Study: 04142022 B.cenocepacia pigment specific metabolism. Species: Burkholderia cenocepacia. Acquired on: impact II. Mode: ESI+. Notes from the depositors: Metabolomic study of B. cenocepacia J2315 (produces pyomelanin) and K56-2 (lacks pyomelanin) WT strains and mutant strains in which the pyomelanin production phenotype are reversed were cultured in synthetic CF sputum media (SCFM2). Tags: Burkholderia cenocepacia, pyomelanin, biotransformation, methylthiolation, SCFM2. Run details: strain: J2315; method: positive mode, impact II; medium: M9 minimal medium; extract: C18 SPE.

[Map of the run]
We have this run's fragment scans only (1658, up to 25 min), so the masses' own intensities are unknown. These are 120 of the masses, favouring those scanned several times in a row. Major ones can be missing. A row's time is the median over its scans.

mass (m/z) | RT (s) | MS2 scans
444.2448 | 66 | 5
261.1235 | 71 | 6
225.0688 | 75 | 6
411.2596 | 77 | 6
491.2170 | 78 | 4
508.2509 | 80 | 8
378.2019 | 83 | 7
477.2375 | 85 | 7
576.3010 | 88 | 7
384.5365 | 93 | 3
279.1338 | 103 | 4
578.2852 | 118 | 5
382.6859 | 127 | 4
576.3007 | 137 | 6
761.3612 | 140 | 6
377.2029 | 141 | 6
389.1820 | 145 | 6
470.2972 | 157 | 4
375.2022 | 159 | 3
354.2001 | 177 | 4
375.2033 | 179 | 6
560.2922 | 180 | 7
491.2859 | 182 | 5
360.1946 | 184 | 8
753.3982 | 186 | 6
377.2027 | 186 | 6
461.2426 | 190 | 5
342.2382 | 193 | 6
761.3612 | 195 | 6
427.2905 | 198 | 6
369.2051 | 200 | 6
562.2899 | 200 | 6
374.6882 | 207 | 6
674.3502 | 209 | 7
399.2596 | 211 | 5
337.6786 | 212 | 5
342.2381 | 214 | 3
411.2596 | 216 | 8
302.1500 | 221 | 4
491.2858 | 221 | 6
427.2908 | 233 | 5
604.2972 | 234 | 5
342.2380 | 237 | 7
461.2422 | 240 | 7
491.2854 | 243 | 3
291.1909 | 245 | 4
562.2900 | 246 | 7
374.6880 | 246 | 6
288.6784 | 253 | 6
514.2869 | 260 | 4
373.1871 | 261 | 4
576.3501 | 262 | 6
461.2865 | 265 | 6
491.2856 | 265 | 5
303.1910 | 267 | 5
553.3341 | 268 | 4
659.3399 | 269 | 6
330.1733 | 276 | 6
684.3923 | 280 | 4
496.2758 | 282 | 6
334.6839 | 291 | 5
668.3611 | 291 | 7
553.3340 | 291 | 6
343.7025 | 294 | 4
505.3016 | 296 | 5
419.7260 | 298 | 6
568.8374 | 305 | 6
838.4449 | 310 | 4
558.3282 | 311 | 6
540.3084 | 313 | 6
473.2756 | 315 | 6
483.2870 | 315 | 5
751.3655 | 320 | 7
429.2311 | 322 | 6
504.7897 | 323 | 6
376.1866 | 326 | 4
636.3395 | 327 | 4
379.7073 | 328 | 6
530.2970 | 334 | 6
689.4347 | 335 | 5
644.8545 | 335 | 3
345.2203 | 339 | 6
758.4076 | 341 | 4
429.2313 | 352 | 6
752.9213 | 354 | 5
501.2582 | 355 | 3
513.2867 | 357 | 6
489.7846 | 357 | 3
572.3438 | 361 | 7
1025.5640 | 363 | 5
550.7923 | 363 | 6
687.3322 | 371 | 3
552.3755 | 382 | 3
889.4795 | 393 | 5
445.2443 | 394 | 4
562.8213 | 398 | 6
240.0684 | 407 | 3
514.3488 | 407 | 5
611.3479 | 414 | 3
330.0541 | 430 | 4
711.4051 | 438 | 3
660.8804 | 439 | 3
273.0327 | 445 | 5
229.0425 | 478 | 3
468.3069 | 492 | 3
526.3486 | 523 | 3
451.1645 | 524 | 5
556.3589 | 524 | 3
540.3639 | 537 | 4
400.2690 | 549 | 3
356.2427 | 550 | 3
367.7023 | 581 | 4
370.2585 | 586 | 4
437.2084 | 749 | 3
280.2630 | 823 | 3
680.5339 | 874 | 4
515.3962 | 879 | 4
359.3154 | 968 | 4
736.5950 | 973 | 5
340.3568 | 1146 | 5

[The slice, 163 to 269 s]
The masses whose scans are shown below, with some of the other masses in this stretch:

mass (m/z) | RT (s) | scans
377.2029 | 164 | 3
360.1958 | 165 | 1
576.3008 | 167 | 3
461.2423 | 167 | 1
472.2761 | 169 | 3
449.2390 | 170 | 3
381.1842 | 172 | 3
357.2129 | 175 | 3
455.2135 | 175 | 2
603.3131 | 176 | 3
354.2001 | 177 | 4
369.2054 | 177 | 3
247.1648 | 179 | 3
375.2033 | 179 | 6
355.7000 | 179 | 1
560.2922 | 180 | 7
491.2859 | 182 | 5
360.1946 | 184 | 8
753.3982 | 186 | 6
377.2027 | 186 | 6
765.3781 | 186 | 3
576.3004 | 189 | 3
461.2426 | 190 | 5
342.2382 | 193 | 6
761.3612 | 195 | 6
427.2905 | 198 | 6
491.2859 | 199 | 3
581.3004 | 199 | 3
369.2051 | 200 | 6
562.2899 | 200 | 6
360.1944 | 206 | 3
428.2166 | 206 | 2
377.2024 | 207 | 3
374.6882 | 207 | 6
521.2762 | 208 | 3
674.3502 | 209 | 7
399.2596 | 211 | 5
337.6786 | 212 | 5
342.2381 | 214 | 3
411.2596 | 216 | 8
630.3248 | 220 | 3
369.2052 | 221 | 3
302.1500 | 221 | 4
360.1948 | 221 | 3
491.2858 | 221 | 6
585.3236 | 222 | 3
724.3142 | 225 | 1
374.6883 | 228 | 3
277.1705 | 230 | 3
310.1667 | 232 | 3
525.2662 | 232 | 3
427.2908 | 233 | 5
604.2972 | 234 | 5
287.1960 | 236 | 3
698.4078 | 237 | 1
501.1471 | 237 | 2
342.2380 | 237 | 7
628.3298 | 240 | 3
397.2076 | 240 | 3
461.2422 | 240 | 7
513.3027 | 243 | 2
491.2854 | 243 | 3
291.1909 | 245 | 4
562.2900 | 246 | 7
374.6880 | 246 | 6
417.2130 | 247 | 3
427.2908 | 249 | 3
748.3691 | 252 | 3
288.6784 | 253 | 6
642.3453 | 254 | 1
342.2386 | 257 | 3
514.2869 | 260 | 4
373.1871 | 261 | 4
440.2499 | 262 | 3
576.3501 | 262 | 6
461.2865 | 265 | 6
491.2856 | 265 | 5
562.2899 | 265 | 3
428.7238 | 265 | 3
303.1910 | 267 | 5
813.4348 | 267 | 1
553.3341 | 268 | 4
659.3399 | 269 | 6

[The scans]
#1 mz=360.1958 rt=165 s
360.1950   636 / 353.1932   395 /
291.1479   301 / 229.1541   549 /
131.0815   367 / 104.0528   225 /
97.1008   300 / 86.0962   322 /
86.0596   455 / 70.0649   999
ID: Ion formula probably C16H30N3O4S+. A better scan would help confirm this.
Peak assignments:
m/z 70.0649 C4H8N+
m/z 86.0596 C4H8NO+
m/z 86.0962 C5H12N+
m/z 97.1008 C7H13+
m/z 104.0528 C4H10NS+
m/z 131.0815 C5H11N2O2+
m/z 229.1541 C11H21N2O3+
m/z 360.1950 C16H30N3O4S+ (precursor)
Candidates for C16H29N3O4S [M+H]+, with the chance of each:
Met-Pro-Ile, CCC(C)C(NC(=O)C1CCCN1C(=O)C(N)CCSC)C(=O)O: 9%
Met-Pro-Leu, CSCCC(N)C(=O)N1CCCC1C(=O)NC(CC(C)C)C(=O)O: 4%
none of these: 87%

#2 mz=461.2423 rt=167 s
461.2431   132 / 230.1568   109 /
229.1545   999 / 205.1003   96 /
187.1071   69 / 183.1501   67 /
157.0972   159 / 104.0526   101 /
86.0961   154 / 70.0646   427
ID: Ion formula C20H37N4O6S+; adduct and structure open. Class: Carboxylic acids and derivatives.
Peak assignments:
m/z 70.0646 C4H8N+
m/z 86.0961 C5H12N+
m/z 104.0526 C4H10NS+
m/z 157.0972 C7H13N2O2+
m/z 187.1071 C8H15N2O3+
m/z 229.1545 C11H21N2O3+
m/z 461.2431 C20H37N4O6S+ (precursor)

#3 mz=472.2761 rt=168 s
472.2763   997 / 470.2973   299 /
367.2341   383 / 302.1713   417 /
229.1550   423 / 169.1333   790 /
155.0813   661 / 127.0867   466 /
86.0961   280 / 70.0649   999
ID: C21H38N5O7+; most likely C21H37N5O7 as [M+H]+. No structure assigned.
Peak assignments:
m/z 70.0649 C4H8N+
m/z 86.0961 C5H12N+
m/z 127.0867 C6H11N2O+
m/z 155.0813 C7H11N2O2+
m/z 169.1333 C9H17N2O+
m/z 229.1550 C11H21N2O3+
m/z 302.1713 C13H24N3O5+
m/z 367.2341 C18H31N4O4+
m/z 472.2763 C21H38N5O7+ (precursor)
Candidates for C21H37N5O7 [M+H]+, with the chance of each:
CC(C)CC(N)C(=O)NCC(=O)N1CCCC1C(=O)NC(C(=O)NC(CO)C(=O)O)C(C)C (in silico): 8%
CCC(C)C(N)C(=O)NCC(=O)N1CCCC1C(=O)NC(C(=O)NC(CO)C(=O)O)C(C)C (in silico): 5%
none of these: 87%

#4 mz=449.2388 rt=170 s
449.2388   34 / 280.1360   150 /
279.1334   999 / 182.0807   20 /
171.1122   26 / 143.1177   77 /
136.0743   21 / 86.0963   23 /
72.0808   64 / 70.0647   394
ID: C22H33N4O6+; most likely C22H32N4O6 as [M+H]+. No structure assigned. Class: Polypeptides.
Peak assignments:
m/z 70.0647 C4H8N+
m/z 72.0808 C4H10N+
m/z 143.1177 C7H15N2O+
m/z 279.1334 C14H19N2O4+
m/z 449.2388 C22H33N4O6+ (precursor)

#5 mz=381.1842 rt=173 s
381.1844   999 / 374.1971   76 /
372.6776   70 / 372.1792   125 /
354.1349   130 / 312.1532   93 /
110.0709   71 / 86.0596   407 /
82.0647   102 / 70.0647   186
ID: Low-mass fragments fit 110.0709 C5H8N3+, 86.0596 C4H8NO+, 82.0647 C5H8N+, 70.0647 C4H8N+.

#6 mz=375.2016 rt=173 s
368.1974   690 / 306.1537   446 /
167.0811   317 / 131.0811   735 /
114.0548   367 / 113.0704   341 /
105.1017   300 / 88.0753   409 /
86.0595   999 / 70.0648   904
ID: Low-mass fragments fit 167.0811 C8H11N2O2+, 131.0811 C5H11N2O2+, 114.0548 C5H8NO2+, 113.0704 C5H9N2O+, 105.1017 C4H13N2O+, 88.0753 C4H10NO+, 86.0595 C4H8NO+, 70.0648 C4H8N+.

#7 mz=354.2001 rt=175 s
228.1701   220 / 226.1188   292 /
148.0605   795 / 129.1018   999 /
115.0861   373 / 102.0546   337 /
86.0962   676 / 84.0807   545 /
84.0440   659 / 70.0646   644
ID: Low-mass fragments fit 129.1018 C6H13N2O+, 115.0861 C5H11N2O+, 102.0546 C4H8NO2+, 86.0962 C5H12N+, 84.0807 C5H10N+, 84.0440 C4H6NO+, 70.0646 C4H8N+.

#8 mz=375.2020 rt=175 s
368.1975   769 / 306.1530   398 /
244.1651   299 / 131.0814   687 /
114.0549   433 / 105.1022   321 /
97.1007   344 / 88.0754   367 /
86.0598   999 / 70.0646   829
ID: Low-mass fragments fit 131.0814 C5H11N2O2+, 114.0549 C5H8NO2+, 105.1022 C4H13N2O+, 97.1007 C7H13+, 88.0754 C4H10NO+, 86.0598 C4H8NO+, 70.0646 C4H8N+.

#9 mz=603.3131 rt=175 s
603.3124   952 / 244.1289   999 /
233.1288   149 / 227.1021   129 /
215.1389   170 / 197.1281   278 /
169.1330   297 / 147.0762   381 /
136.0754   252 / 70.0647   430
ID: Likely CC(C)C(N)C(=O)N1CCCC1C(=O)NC(Cc1ccc(O)cc1)C(=O)N1CCCC1C(=O)NC(CCC(N)=O)C(=O)O or a close isomer (C29H42N6O8, [M+H]+). Class: Polypeptides.
Peak assignments:
m/z 70.0647 C4H8N+
m/z 136.0754 C8H10NO+
m/z 147.0762 C5H11N2O3+
m/z 169.1330 C9H17N2O+
m/z 197.1281 C10H17N2O2+
m/z 215.1389 C10H19N2O3+
m/z 227.1021 C10H15N2O4+
m/z 233.1288 C13H17N2O2+
m/z 244.1289 C10H18N3O4+
m/z 603.3124 C29H43N6O8+ (precursor)

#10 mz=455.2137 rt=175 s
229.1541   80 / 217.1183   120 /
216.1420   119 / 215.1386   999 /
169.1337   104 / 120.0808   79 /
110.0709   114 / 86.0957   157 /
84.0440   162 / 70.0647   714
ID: Ion formula C20H31N4O8+; adduct and structure open.
Peak assignments:
m/z 70.0647 C4H8N+
m/z 84.0440 C4H6NO+
m/z 86.0957 C5H12N+
m/z 110.0709 C5H8N3+
m/z 120.0808 C8H10N+
m/z 169.1337 C9H17N2O+
m/z 215.1386 C10H19N2O3+
m/z 217.1183 C9H17N2O4+
m/z 229.1541 C11H21N2O3+

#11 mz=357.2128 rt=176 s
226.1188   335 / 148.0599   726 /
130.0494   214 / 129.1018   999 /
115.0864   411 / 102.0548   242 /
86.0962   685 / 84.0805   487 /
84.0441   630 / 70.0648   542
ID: C16H29N4O5+; most likely C16H28N4O5 as [M+H]+. No structure assigned.
Peak assignments:
m/z 70.0648 C4H8N+
m/z 84.0441 C4H6NO+
m/z 84.0805 C5H10N+
m/z 86.0962 C5H12N+
m/z 102.0548 C4H8NO2+
m/z 115.0864 C5H11N2O+
m/z 129.1018 C6H13N2O+
m/z 130.0494 C5H8NO3+
m/z 148.0599 C5H10NO4+
m/z 226.1188 C10H16N3O3+

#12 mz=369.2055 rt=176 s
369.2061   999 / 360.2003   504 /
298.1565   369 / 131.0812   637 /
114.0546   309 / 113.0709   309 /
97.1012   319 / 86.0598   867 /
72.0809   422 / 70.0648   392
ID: Low-mass fragments fit 131.0812 C5H11N2O2+, 114.0546 C5H8NO2+, 113.0709 C5H9N2O+, 97.1012 C7H13+, 86.0598 C4H8NO+, 72.0809 C4H10N+, 70.0648 C4H8N+.

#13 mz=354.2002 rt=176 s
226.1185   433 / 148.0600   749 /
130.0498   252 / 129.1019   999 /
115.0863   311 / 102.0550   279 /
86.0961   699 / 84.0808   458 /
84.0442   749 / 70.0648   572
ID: Low-mass fragments fit 148.0600 C5H10NO4+, 130.0498 C5H8NO3+, 129.1019 C6H13N2O+, 115.0863 C5H11N2O+, 102.0550 C4H8NO2+, 86.0961 C5H12N+, 84.0808 C5H10N+, 84.0442 C4H6NO+, 70.0648 C4H8N+.

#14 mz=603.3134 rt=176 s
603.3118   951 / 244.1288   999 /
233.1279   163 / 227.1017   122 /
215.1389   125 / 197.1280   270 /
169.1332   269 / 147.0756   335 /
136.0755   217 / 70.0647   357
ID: Likely CC(C)C(N)C(=O)N1CCCC1C(=O)NC(Cc1ccc(O)cc1)C(=O)N1CCCC1C(=O)NC(CCC(N)=O)C(=O)O or a close isomer (C29H42N6O8, [M+H]+).
Peak assignments:
m/z 70.0647 C4H8N+
m/z 136.0755 C8H10NO+
m/z 147.0756 C5H11N2O3+
m/z 169.1332 C9H17N2O+
m/z 197.1280 C10H17N2O2+
m/z 215.1389 C10H19N2O3+
m/z 227.1017 C10H15N2O4+
m/z 233.1279 C13H17N2O2+
m/z 244.1288 C10H18N3O4+
m/z 603.3118 C29H43N6O8+ (precursor)

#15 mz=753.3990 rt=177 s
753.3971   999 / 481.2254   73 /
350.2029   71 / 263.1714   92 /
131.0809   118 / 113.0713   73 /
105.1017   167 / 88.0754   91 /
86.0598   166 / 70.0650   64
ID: Low-mass fragments fit 131.0809 C5H11N2O2+, 113.0713 C5H9N2O+, 105.1017 C4H13N2O+, 88.0754 C4H10NO+, 86.0598 C4H8NO+, 70.0650 C4H8N+.

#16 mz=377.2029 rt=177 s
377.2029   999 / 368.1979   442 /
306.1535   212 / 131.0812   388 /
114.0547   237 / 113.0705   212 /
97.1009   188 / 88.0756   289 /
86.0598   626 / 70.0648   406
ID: Low-mass fragments fit 131.0812 C5H11N2O2+, 114.0547 C5H8NO2+, 113.0705 C5H9N2O+, 97.1009 C7H13+, 88.0756 C4H10NO+, 86.0598 C4H8NO+, 70.0648 C4H8N+.

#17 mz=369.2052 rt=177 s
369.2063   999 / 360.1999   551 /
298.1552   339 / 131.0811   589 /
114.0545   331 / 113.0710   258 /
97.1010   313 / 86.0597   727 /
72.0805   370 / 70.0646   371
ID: Low-mass fragments fit 131.0811 C5H11N2O2+, 114.0545 C5H8NO2+, 113.0710 C5H9N2O+, 97.1010 C7H13+, 86.0597 C4H8NO+, 72.0805 C4H10N+, 70.0646 C4H8N+.

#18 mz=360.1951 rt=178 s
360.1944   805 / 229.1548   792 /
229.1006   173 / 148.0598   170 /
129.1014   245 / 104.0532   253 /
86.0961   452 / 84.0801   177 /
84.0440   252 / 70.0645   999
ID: Tentatively Met-Pro-Ile, CCC(C)C(NC(=O)C1CCCN1C(=O)C(N)CCSC)C(=O)O or a related isomer (C16H29N3O4S, [M+H]+).
Peak assignments:
m/z 70.0645 C4H8N+
m/z 84.0440 C4H6NO+
m/z 84.0801 C5H10N+
m/z 86.0961 C5H12N+
m/z 104.0532 C4H10NS+
m/z 129.1014 C6H13N2O+
m/z 148.0598 C5H10NO4+
m/z 229.1006 C10H17N2O2S+
m/z 229.1548 C11H21N2O3+
m/z 360.1944 C16H30N3O4S+ (precursor)
Candidates for C16H29N3O4S [M+H]+, with the chance of each:
Met-Pro-Ile, CCC(C)C(NC(=O)C1CCCN1C(=O)C(N)CCSC)C(=O)O: 12%
Met-Pro-Leu, CSCCC(N)C(=O)N1CCCC1C(=O)NC(CC(C)C)C(=O)O: 5%
none of these: 83%

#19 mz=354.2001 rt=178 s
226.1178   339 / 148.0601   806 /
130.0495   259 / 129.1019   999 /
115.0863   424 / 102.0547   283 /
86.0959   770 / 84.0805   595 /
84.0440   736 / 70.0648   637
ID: Low-mass fragments fit 148.0601 C5H10NO4+, 130.0495 C5H8NO3+, 129.1019 C6H13N2O+, 115.0863 C5H11N2O+, 102.0547 C4H8NO2+, 86.0959 C5H12N+, 84.0805 C5H10N+, 84.0440 C4H6NO+, 70.0648 C4H8N+.

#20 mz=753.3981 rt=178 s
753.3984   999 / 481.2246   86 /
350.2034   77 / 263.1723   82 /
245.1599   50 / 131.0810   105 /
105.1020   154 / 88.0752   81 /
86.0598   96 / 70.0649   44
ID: Low-mass fragments fit 131.0810 C5H11N2O2+, 105.1020 C4H13N2O+, 88.0752 C4H10NO+, 86.0598 C4H8NO+, 70.0649 C4H8N+.

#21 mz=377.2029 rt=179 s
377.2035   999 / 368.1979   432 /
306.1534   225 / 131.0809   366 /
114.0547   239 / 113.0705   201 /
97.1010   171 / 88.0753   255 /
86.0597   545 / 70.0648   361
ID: Low-mass fragments fit 131.0809 C5H11N2O2+, 114.0547 C5H8NO2+, 113.0705 C5H9N2O+, 97.1010 C7H13+, 88.0753 C4H10NO+, 86.0597 C4H8NO+, 70.0648 C4H8N+.

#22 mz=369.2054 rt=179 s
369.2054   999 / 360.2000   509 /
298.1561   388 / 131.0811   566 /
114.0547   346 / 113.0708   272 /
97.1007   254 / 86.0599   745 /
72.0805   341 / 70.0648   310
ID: Low-mass fragments fit 131.0811 C5H11N2O2+, 114.0547 C5H8NO2+, 113.0708 C5H9N2O+, 97.1007 C7H13+, 86.0599 C4H8NO+, 72.0805 C4H10N+, 70.0648 C4H8N+.

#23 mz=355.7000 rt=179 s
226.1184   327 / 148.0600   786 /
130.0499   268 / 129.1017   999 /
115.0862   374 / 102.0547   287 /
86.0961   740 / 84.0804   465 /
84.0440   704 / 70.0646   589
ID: Low-mass fragments fit 130.0499 C5H8NO3+, 129.1017 C6H13N2O+, 115.0862 C5H11N2O+, 102.0547 C4H8NO2+, 86.0961 C5H12N+, 84.0804 C5H10N+, 84.0440 C4H6NO+, 70.0646 C4H8N+.

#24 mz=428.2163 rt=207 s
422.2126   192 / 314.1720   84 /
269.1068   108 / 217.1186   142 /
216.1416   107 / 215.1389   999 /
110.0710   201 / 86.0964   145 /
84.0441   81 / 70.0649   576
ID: Low-mass fragments fit 110.0710 C5H8N3+, 86.0964 C5H12N+, 84.0441 C4H6NO+, 70.0649 C4H8N+.

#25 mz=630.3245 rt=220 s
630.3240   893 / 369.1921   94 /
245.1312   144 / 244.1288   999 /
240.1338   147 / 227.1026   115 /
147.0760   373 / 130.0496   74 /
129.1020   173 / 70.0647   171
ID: C30H44N7O8+; most likely C30H43N7O8 as [M+H]+. No structure assigned.
Peak assignments:
m/z 70.0647 C4H8N+
m/z 129.1020 C6H13N2O+
m/z 130.0496 C5H8NO3+
m/z 147.0760 C5H11N2O3+
m/z 240.1338 C11H18N3O3+
m/z 244.1288 C10H18N3O4+
m/z 369.1921 C20H25N4O3+
m/z 630.3240 C30H44N7O8+ (precursor)
Candidates for C30H43N7O8 [M+H]+, with the chance of each:
NCCCCC(NC(=O)C1CCC(=O)N1)C(=O)NC(Cc1ccccc1)C(=O)N1CCCC1C(=O)NC(CCC(N)=O)C(=O)O (in silico): 23%
none of these: 77%

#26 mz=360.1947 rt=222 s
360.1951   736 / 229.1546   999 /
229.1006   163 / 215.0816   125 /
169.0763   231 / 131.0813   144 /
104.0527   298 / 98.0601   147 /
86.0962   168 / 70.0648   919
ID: C16H30N3O4S+; most likely C16H29N3O4S as [M+H]+. No structure assigned.
Peak assignments:
m/z 70.0648 C4H8N+
m/z 86.0962 C5H12N+
m/z 98.0601 C5H8NO+
m/z 104.0527 C4H10NS+
m/z 131.0813 C5H11N2O2+
m/z 169.0763 C11H9N2+
m/z 229.1006 C10H17N2O2S+
m/z 229.1546 C11H21N2O3+
m/z 360.1951 C16H30N3O4S+ (precursor)
Candidates for C16H29N3O4S [M+H]+, with the chance of each:
Met-Pro-Ile, CCC(C)C(NC(=O)C1CCCN1C(=O)C(N)CCSC)C(=O)O: 17%
Met-Pro-Leu, CSCCC(N)C(=O)N1CCCC1C(=O)NC(CC(C)C)C(=O)O: 8%
none of these: 75%

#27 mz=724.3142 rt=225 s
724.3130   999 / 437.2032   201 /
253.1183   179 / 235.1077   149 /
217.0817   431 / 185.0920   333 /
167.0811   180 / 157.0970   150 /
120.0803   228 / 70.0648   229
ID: C31H46N7O13+; most likely C31H45N7O13 as [M+H]+. No structure assigned.
Peak assignments:
m/z 70.0648 C4H8N+
m/z 120.0803 C8H10N+
m/z 157.0970 C7H13N2O2+
m/z 167.0811 C8H11N2O2+
m/z 185.0920 C8H13N2O3+
m/z 217.0817 C8H13N2O5+
m/z 235.1077 C12H15N2O3+
m/z 437.2032 C20H29N4O7+
m/z 724.3130 C31H46N7O13+ (precursor)
Candidates for C31H45N7O13 [M+H]+, with the chance of each:
CC(NC(=O)C(CC(=O)O)NC(=O)C(N)C(C)O)C(=O)N1CCCC1C(=O)NC(CO)C(=O)NC(Cc1ccccc1)C(=O)NC(CO)C(=O)O (in silico): 20%
none of these: 80%

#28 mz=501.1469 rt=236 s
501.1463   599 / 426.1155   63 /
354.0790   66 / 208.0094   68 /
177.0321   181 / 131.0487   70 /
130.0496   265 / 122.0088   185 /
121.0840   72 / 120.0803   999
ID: C20H29N4O7S2+; most likely C20H28N4O7S2 as [M+H]+. No structure assigned.
Peak assignments:
m/z 120.0803 C8H10N+
m/z 130.0496 C5H8NO3+
m/z 131.0487 C9H7O+
m/z 177.0321 C5H9N2O3S+
m/z 208.0094 C6H10NO3S2+
m/z 501.1463 C20H29N4O7S2+ (precursor)
Candidates for C20H28N4O7S2 [M+H]+, with the chance of each:
CSSCC(NC(=O)CCC(NC(=O)C(N)Cc1ccccc1)C(=O)O)C(=O)NCC(=O)O (in silico): 13%
none of these: 87%

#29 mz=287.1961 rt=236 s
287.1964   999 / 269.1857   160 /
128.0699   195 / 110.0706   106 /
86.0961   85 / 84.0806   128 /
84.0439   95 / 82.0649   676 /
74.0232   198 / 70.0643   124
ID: Ion formula probably C14H27N2O4+. Class: Carboxylic acids and derivatives.
Peak assignments:
m/z 70.0643 C4H8N+
m/z 74.0232 C2H4NO2+
m/z 82.0649 C5H8N+
m/z 84.0439 C4H6NO+
m/z 84.0806 C5H10N+
m/z 86.0961 C5H12N+
m/z 128.0699 C6H10NO2+
m/z 269.1857 C14H25N2O3+
m/z 287.1964 C14H27N2O4+ (precursor)

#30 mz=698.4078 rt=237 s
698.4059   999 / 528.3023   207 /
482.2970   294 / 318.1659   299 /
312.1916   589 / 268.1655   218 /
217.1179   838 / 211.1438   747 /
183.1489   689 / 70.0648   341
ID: C32H56N7O10+; most likely C32H55N7O10 as [M+H]+. No structure assigned.
Peak assignments:
m/z 70.0648 C4H8N+
m/z 183.1489 C10H19N2O+
m/z 211.1438 C11H19N2O2+
m/z 217.1179 C9H17N2O4+
m/z 268.1655 C13H22N3O3+
m/z 482.2970 C23H40N5O6+
m/z 528.3023 C24H42N5O8+
m/z 698.4059 C32H56N7O10+ (precursor)

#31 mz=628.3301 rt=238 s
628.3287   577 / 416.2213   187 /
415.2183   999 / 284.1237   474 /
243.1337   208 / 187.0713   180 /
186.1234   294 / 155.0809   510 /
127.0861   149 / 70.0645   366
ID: C27H46N7O10+; most likely C27H45N7O10 as [M+H]+. No structure assigned.
Peak assignments:
m/z 70.0645 C4H8N+
m/z 127.0861 C6H11N2O+
m/z 155.0809 C7H11N2O2+
m/z 186.1234 C8H16N3O2+
m/z 187.0713 C7H11N2O4+
m/z 243.1337 C11H19N2O4+
m/z 284.1237 C12H18N3O5+
m/z 415.2183 C18H31N4O7+
m/z 628.3287 C27H46N7O10+ (precursor)

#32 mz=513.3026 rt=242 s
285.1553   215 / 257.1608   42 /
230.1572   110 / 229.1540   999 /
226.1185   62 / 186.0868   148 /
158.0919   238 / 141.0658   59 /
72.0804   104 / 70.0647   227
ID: C23H41N6O7+; most likely C23H40N6O7 as [M+H]+. No structure assigned.
Peak assignments:
m/z 70.0647 C4H8N+
m/z 72.0804 C4H10N+
m/z 141.0658 C6H9N2O2+
m/z 158.0919 C6H12N3O2+
m/z 186.0868 C7H12N3O3+
m/z 226.1185 C10H16N3O3+
m/z 229.1540 C11H21N2O3+
m/z 257.1608 C11H21N4O3+
m/z 285.1553 C12H21N4O4+
Candidates for C23H40N6O7 [M+H]+, with the chance of each:
CCC(C)C(NC(=O)C1CCCN1C(=O)C(NC(=O)C(C)NC(=O)C(N)CC(N)=O)C(C)C)C(=O)O (in silico): 10%
CC(C)CC(NC(=O)C1CCCN1C(=O)C(NC(=O)C(C)NC(=O)C(N)CC(N)=O)C(C)C)C(=O)O (in silico): 4%
none of these: 86%

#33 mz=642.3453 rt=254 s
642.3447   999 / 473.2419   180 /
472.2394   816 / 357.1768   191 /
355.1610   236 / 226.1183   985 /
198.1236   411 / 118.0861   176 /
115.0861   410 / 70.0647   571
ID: C28H48N7O10+; most likely C28H47N7O10 as [M+H]+. No structure assigned.
Peak assignments:
m/z 70.0647 C4H8N+
m/z 115.0861 C5H11N2O+
m/z 118.0861 C5H12NO2+
m/z 198.1236 C9H16N3O2+
m/z 226.1183 C10H16N3O3+
m/z 355.1610 C15H23N4O6+
m/z 357.1768 C15H25N4O6+
m/z 472.2394 C20H34N5O8+
m/z 642.3447 C28H48N7O10+ (precursor)

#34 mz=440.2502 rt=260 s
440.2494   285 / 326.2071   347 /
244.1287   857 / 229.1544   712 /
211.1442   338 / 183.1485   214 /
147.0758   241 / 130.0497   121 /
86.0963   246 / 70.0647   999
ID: C20H34N5O6+; most likely C20H33N5O6 as [M+H]+. No structure assigned.
Peak assignments:
m/z 70.0647 C4H8N+
m/z 86.0963 C5H12N+
m/z 130.0497 C5H8NO3+
m/z 147.0758 C5H11N2O3+
m/z 183.1485 C10H19N2O+
m/z 211.1442 C11H19N2O2+
m/z 229.1544 C11H21N2O3+
m/z 244.1287 C10H18N3O4+
m/z 326.2071 C16H28N3O4+
m/z 440.2494 C20H34N5O6+ (precursor)
Candidates for C20H33N5O6 [M+H]+, with the chance of each:
CC(C)C(NC(=O)C1CCCN1)C(=O)N1CCCC1C(=O)NC(CCC(N)=O)C(=O)O (in silico): 7%
CC(C)C(N)C(=O)N1CCCC1C(=O)N1CCCC1C(=O)NC(CCC(N)=O)C(=O)O (in silico): 3%
none of these: 90%

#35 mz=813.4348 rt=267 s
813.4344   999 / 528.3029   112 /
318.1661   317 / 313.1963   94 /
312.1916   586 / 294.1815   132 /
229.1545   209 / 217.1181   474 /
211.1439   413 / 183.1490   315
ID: C36H61N8O13+; most likely C36H60N8O13 as [M+H]+. No structure assigned.
Peak assignments:
m/z 183.1490 C10H19N2O+
m/z 211.1439 C11H19N2O2+
m/z 217.1181 C9H17N2O4+
m/z 229.1545 C11H21N2O3+
m/z 294.1815 C15H24N3O3+
m/z 528.3029 C24H42N5O8+
m/z 813.4344 C36H61N8O13+ (precursor)

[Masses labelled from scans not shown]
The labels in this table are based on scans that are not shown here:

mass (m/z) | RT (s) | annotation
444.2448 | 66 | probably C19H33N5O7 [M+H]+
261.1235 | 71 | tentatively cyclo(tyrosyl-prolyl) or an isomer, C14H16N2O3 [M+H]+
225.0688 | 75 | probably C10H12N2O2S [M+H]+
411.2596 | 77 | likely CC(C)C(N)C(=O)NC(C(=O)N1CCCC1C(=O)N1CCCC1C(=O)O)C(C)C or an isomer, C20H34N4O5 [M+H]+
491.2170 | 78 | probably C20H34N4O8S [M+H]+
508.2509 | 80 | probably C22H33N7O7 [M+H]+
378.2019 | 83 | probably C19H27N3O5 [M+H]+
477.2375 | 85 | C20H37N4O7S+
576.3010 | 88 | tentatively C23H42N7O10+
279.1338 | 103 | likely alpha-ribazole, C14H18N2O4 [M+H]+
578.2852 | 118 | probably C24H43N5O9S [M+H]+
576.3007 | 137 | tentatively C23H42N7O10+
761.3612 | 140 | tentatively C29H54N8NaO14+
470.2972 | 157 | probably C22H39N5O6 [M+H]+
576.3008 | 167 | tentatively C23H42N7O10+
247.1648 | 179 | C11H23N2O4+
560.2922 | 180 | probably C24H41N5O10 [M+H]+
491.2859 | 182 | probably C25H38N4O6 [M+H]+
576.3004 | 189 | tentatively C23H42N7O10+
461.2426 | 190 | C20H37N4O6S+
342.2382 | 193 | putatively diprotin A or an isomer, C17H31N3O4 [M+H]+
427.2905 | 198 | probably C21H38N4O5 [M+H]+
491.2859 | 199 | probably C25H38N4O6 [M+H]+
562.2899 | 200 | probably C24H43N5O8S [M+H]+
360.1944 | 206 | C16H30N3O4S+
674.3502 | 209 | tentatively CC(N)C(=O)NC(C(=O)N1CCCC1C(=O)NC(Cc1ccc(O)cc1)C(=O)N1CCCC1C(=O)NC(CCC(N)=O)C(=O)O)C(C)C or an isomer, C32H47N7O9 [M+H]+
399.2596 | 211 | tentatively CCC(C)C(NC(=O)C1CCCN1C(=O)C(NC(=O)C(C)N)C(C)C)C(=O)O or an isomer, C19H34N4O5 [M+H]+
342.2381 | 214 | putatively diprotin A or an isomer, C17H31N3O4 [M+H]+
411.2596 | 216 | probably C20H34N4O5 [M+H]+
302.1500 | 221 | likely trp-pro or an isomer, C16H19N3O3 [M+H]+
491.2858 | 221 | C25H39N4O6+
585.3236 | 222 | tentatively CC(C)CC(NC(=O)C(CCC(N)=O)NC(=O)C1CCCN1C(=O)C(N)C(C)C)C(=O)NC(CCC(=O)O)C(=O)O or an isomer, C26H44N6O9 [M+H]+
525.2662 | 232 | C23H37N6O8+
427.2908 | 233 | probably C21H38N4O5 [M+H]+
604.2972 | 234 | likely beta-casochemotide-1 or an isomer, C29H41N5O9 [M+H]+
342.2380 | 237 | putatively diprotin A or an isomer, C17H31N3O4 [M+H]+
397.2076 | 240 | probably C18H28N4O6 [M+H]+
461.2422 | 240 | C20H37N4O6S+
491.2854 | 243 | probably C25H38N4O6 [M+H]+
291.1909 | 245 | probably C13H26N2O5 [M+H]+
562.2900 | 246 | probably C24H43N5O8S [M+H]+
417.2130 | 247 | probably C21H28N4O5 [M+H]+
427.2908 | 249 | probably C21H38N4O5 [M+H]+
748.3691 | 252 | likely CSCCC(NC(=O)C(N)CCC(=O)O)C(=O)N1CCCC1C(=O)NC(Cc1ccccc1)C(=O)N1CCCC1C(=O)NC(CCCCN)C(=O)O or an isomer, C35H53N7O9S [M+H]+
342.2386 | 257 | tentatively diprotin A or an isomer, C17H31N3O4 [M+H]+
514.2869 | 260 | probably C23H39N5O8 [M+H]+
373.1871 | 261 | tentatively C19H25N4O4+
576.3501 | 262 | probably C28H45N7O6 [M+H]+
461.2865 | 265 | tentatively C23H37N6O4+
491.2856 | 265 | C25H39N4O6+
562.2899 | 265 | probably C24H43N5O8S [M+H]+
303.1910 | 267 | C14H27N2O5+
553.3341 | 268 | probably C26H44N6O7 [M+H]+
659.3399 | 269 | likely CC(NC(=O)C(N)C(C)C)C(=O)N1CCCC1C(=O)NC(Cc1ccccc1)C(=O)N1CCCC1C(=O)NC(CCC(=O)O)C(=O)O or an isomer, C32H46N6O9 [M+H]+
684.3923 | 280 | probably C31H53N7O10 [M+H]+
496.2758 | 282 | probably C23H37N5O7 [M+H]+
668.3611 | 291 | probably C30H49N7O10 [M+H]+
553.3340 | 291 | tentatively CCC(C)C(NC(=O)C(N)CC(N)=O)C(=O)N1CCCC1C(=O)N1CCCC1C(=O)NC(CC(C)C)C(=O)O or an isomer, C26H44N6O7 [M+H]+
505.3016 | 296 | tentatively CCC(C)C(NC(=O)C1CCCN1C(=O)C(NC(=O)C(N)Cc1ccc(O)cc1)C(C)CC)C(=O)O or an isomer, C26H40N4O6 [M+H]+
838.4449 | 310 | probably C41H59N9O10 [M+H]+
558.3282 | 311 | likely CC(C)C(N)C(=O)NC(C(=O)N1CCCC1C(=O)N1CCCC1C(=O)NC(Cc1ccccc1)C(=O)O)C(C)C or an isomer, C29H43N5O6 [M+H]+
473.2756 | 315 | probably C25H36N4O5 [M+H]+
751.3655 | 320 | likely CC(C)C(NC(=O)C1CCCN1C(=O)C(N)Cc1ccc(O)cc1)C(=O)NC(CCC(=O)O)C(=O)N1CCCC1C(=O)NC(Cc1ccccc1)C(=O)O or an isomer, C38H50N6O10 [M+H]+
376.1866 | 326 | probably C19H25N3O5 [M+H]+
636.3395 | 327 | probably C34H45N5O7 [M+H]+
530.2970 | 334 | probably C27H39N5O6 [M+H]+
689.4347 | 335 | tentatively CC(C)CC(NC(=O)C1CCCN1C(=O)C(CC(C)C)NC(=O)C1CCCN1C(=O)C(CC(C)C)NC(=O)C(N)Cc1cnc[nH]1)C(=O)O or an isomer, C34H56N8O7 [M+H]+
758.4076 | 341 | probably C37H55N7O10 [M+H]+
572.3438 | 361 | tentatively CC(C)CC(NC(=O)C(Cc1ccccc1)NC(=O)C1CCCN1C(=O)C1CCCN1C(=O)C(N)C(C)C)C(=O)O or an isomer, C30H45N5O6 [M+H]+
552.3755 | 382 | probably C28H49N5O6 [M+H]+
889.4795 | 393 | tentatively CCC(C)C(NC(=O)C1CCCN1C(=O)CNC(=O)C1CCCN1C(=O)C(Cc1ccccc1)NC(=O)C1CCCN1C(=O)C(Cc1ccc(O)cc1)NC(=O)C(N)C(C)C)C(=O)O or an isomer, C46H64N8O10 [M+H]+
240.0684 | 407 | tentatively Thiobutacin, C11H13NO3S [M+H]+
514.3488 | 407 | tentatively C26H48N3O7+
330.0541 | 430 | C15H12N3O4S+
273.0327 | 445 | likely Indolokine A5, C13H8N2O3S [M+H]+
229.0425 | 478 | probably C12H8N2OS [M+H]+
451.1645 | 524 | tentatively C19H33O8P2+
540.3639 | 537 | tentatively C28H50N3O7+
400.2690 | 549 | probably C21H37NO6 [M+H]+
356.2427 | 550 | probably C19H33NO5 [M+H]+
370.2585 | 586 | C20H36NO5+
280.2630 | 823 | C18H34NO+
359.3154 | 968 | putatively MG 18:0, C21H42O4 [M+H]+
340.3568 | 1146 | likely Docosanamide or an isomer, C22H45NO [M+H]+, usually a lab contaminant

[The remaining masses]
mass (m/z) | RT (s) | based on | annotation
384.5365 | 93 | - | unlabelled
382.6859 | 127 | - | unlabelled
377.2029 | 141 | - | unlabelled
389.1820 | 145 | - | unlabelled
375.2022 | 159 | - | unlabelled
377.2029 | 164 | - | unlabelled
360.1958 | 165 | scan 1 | tentatively C16H30N3O4S+
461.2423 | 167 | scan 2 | C20H37N4O6S+
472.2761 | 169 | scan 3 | probably C21H37N5O7 [M+H]+
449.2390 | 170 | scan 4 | probably C22H32N4O6 [M+H]+
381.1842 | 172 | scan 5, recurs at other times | unlabelled (perhaps background, or a peak's tail)
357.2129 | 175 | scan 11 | probably C16H28N4O5 [M+H]+
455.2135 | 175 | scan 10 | C20H31N4O8+
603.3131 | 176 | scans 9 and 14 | likely CC(C)C(N)C(=O)N1CCCC1C(=O)NC(Cc1ccc(O)cc1)C(=O)N1CCCC1C(=O)NC(CCC(N)=O)C(=O)O or an isomer, C29H42N6O8 [M+H]+
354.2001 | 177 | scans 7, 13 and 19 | unlabelled
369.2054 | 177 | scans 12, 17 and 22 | unlabelled
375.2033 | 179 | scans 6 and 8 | unlabelled
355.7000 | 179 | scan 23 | unlabelled
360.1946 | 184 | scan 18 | tentatively Met-Pro-Ile or an isomer, C16H29N3O4S [M+H]+
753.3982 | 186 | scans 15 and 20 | unlabelled
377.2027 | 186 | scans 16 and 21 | unlabelled
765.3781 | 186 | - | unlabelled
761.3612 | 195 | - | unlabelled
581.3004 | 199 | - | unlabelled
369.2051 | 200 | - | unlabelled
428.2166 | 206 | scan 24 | unlabelled
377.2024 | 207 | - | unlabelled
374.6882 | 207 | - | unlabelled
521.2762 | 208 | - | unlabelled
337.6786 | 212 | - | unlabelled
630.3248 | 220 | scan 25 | probably C30H43N7O8 [M+H]+
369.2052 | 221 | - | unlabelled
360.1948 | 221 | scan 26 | probably C16H29N3O4S [M+H]+
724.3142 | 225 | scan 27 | probably C31H45N7O13 [M+H]+
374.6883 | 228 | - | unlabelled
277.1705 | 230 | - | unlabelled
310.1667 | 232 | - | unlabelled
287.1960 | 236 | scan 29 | tentatively C14H27N2O4+
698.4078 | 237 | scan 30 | probably C32H55N7O10 [M+H]+
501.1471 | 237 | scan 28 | probably C20H28N4O7S2 [M+H]+
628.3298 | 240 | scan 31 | probably C27H45N7O10 [M+H]+
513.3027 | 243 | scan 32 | probably C23H40N6O7 [M+H]+
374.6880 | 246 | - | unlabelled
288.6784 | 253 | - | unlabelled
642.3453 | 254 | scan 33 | probably C28H47N7O10 [M+H]+
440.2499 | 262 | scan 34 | probably C20H33N5O6 [M+H]+
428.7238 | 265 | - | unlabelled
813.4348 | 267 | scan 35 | probably C36H60N8O13 [M+H]+
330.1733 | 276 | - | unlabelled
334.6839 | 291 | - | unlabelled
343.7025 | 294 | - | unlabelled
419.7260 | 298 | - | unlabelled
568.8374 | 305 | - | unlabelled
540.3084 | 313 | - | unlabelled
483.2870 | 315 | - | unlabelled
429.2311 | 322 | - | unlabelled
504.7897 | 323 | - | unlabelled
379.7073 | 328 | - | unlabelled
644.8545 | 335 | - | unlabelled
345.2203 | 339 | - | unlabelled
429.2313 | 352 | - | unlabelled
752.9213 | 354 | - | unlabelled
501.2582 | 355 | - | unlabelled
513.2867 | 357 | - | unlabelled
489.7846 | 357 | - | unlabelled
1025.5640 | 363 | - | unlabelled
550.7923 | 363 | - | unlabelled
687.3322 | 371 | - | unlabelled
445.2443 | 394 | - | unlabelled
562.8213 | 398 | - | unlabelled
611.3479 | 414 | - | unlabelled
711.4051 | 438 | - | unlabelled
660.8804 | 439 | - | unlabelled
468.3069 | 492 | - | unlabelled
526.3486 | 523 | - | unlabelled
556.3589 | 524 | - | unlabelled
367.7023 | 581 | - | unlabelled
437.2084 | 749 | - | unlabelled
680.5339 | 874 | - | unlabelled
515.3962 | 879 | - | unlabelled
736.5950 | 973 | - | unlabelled